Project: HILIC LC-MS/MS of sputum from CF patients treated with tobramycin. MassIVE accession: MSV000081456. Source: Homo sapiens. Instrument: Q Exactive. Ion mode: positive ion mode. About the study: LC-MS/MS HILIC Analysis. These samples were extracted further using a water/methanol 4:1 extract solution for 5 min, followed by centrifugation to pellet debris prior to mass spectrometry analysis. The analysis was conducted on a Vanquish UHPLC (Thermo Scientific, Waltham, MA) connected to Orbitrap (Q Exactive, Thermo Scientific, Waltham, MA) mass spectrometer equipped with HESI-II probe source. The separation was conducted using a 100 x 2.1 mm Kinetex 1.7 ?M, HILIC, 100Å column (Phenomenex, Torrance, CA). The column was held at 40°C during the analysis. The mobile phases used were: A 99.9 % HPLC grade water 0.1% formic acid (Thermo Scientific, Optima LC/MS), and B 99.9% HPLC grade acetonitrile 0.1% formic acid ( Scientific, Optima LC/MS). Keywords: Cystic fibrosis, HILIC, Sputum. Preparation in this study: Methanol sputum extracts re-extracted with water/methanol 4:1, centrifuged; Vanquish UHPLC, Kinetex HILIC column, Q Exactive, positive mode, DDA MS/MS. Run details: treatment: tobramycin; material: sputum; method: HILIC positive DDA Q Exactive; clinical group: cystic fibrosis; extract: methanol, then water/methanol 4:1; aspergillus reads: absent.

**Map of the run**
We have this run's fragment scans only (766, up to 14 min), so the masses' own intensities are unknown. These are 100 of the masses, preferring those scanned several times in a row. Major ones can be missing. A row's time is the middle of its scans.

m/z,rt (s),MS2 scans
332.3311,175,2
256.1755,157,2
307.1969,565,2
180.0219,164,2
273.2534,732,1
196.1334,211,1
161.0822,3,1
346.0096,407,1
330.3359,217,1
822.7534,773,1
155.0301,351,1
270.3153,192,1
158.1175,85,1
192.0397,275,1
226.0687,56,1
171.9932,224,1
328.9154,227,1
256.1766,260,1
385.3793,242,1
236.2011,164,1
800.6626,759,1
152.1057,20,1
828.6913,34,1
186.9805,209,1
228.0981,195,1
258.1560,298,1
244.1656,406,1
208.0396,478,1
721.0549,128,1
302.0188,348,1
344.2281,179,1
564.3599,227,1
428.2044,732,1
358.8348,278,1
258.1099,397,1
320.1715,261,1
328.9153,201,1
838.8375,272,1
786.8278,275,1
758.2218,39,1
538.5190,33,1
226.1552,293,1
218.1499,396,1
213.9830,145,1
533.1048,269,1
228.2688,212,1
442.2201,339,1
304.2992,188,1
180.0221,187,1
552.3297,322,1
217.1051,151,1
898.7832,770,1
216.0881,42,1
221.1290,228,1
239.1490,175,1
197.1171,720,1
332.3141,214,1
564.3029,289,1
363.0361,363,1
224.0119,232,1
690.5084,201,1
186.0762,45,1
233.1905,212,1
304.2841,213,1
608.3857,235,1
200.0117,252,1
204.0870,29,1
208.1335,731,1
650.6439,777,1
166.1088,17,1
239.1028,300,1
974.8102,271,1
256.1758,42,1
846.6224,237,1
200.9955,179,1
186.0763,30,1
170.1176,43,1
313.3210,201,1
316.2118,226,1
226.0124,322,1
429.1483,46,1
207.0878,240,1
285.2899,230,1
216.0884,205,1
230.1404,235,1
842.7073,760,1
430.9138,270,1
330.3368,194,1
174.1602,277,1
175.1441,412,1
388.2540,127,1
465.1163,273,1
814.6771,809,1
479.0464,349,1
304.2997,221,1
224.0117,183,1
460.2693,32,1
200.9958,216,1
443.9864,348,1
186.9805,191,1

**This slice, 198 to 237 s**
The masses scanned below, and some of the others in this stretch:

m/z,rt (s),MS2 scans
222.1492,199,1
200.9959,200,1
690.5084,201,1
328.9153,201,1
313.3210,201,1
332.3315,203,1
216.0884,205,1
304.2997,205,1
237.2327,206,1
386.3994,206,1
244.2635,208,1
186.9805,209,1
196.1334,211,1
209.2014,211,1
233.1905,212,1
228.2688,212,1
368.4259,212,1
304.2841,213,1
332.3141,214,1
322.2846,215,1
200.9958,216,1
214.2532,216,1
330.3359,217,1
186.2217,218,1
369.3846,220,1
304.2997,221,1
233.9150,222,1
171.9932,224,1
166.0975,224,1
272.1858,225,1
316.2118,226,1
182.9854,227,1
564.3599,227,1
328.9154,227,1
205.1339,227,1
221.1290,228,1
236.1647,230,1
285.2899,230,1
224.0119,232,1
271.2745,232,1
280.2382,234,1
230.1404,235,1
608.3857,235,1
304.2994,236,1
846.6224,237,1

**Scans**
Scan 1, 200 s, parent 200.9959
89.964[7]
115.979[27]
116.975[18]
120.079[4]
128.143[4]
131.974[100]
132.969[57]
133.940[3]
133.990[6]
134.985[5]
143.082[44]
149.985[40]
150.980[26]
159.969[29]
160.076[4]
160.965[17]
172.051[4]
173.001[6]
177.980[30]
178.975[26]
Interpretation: Reads as inorganic or metal-containing ion. (p = 0.80)

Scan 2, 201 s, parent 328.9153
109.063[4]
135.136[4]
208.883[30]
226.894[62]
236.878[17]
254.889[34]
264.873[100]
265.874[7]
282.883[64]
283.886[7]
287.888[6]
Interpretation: Reads as inorganic or metal-containing ion. (p = 0.80)

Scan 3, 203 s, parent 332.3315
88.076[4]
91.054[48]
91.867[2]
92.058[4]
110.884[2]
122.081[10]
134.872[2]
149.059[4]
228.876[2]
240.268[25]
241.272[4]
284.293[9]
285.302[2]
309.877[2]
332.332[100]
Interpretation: Ion formula C23H42N+; adduct and structure open. (p = 0.98). Likely class: Benzene and substituted derivatives. A better scan would help confirm this.
Fragment ions: m/z 332.332 C23H42N+ precursor; m/z 240.268 C16H34N+; m/z 91.054 C7H7+

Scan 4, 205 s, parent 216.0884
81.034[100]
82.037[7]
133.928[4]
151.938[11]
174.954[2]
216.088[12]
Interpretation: [M+H]+ of C10H9N5O; probably kinetin, c1coc(CNc2[nH]cnc3ncnc2-3)c1 or a near isomer. (p = 0.80). Likely class: Imidazopyrimidines.
Possible structures for C10H9N5O [M+H]+ (probability): kinetin, c1coc(CNc2[nH]cnc3ncnc2-3)c1 38%; N-(furan-2-ylmethyl)-1H-pyrazolo[5,4-d]pyrimidin-4-amine, c1coc(CN=c2ncnc3[nH][nH]cc2-3)c1 4%; 3-(furan-2-ylmethyl)-7H-purin-6-imine, N=c1ncn(Cc2ccco2)c2nc[nH]c12 4%; other 54%
Fragment ions: m/z 216.088 C10H10N5O+ precursor; m/z 81.034 C5H5O+

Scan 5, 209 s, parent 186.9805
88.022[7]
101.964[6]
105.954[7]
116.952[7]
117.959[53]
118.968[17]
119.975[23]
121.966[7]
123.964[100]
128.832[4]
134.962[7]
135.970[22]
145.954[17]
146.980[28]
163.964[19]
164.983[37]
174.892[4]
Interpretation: Reads as inorganic or metal-containing ion. (p = 0.80)

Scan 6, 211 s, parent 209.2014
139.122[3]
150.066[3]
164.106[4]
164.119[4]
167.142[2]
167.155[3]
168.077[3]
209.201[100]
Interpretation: Ion formula C13H25N2+; adduct and structure open.

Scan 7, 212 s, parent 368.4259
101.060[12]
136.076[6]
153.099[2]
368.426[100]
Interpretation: Ion formula probably C25H54N+.

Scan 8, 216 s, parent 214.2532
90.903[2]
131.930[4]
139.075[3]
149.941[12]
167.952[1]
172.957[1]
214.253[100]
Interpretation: Ion formula probably C14H32N+.

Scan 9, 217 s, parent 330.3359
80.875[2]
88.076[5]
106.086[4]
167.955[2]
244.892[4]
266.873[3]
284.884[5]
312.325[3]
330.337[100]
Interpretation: Ion formula C20H44NO2+; adduct and structure open.

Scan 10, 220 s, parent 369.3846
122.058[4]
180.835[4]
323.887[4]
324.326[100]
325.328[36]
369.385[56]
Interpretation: C23H49N2O+; most likely C23H48N2O as [M+H]+. No structure assigned. (p = 0.77).
Possible structures for C23H48N2O [M+H]+ (probability): Stearamidopropyl dimethylamine, CCCCCCCCCCCCCCCCCC(=O)NCCCN(C)C 41%; N-[3-(dimethylamino)propyl]-16-methylheptadecanamide, CC(C)CCCCCCCCCCCCCCC(=O)NCCCN(C)C 15%; N-[1-(dimethylamino)propan-2-yl]octadecanamide, CCCCCCCCCCCCCCCCCC(=O)NC(C)CN(C)C 5%; other 39%
Fragment ions: m/z 369.385 C23H49N2O+ precursor; m/z 324.326 C21H42NO+

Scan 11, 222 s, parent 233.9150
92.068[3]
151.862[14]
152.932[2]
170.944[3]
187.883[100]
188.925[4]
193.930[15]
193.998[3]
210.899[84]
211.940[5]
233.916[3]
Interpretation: Reads as inorganic or metal-containing ion. (p = 0.80)

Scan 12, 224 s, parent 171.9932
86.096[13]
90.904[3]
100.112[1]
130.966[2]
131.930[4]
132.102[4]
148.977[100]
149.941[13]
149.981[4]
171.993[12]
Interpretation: Reads as inorganic or metal-containing ion. (p = 0.80)

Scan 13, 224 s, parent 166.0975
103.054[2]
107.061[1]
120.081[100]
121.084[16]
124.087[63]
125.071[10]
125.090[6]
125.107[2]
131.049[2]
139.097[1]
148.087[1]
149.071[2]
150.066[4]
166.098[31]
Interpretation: C8H12N3O+; most likely C8H11N3O as [M+H]+. No structure assigned.

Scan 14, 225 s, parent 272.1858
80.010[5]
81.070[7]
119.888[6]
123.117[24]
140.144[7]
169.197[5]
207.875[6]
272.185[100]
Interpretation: Ion formula probably C14H26NO4+. (p = 0.65).
Fragment ions: m/z 272.185 C14H26NO4+ precursor; m/z 140.144 C9H18N+; m/z 123.117 C9H15+; m/z 81.070 C6H9+

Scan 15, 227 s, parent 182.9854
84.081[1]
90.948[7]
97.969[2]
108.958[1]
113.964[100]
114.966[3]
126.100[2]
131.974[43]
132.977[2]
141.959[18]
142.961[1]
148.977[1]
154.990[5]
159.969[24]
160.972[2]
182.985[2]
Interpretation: Reads as inorganic or metal-containing ion. (p = 0.80)

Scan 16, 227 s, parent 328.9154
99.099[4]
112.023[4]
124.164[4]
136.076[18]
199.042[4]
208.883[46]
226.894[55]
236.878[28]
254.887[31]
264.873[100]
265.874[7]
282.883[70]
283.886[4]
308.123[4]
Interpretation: Reads as inorganic or metal-containing ion. (p = 0.80)

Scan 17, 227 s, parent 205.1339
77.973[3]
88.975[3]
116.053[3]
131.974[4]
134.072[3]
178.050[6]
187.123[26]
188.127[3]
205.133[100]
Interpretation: C12H17N2O+; most likely C12H16N2O as [M+H]+. No structure assigned. A better scan would help confirm this. (p = 0.79).
Fragment ions: m/z 205.133 C12H17N2O+ precursor; m/z 187.123 C12H15N2+; m/z 134.072 C9H10O+•

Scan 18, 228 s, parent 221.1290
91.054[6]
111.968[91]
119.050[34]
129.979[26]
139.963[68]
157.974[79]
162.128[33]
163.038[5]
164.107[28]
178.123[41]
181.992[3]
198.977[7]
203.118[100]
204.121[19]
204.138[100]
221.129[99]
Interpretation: C12H17N2O2+; most likely C12H16N2O2 as [M+H]+. No structure assigned. Much of the strong signal is not assigned to this ion.

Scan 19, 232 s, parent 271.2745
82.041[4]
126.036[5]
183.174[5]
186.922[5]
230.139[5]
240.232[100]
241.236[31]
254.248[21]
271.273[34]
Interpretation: C16H35N2O+; most likely C16H34N2O as [M+H]+. No structure assigned. (p = 0.99).
Fragment ions: m/z 271.273 C16H35N2O+ precursor; m/z 254.248 C16H32NO+; m/z 240.232 C15H30NO+; m/z 183.174 C12H23O+

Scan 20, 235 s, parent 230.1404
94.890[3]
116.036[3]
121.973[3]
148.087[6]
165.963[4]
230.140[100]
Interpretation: Ion formula probably C12H16N5+. A better scan would help confirm this.

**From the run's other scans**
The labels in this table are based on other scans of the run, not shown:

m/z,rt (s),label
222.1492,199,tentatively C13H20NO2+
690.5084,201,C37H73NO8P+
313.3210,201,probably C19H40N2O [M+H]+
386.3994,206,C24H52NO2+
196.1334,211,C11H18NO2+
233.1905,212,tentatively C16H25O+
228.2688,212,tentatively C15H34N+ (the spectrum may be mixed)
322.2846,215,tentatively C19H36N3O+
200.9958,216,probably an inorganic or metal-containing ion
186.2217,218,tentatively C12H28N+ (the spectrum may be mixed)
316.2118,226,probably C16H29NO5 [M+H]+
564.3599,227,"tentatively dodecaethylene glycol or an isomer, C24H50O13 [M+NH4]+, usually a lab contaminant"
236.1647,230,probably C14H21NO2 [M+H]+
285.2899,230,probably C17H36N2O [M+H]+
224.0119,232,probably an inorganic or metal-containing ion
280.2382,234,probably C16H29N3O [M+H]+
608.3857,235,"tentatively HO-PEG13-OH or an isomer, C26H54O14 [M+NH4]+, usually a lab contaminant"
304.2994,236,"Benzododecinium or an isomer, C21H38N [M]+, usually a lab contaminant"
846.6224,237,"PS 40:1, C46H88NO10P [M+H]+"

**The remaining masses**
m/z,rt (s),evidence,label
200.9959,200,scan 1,probably an inorganic or metal-containing ion
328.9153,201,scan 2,probably an inorganic or metal-containing ion
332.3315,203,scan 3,probably C23H42N+
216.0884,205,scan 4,"likely kinetin or an isomer, C10H9N5O [M+H]+"
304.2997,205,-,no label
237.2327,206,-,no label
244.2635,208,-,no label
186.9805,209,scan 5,probably an inorganic or metal-containing ion
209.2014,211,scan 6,probably C13H25N2+
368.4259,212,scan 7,tentatively C25H54N+
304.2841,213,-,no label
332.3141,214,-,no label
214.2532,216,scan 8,tentatively C14H32N+
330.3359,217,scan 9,probably C20H44NO2+
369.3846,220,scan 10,probably C23H48N2O [M+H]+
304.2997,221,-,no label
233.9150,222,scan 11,probably an inorganic or metal-containing ion
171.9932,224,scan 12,probably an inorganic or metal-containing ion
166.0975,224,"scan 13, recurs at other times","probably C8H11N3O [M+H]+ (perhaps background, or a peak's tail)"
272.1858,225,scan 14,tentatively C14H26NO4+
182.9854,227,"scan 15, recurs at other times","probably an inorganic or metal-containing ion (perhaps background, or a peak's tail)"
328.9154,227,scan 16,probably an inorganic or metal-containing ion
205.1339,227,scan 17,probably C12H16N2O [M+H]+
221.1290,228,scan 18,probably C12H16N2O2 [M+H]+ (the spectrum may be mixed)
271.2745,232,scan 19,probably C16H34N2O [M+H]+
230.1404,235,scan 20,tentatively C12H16N5+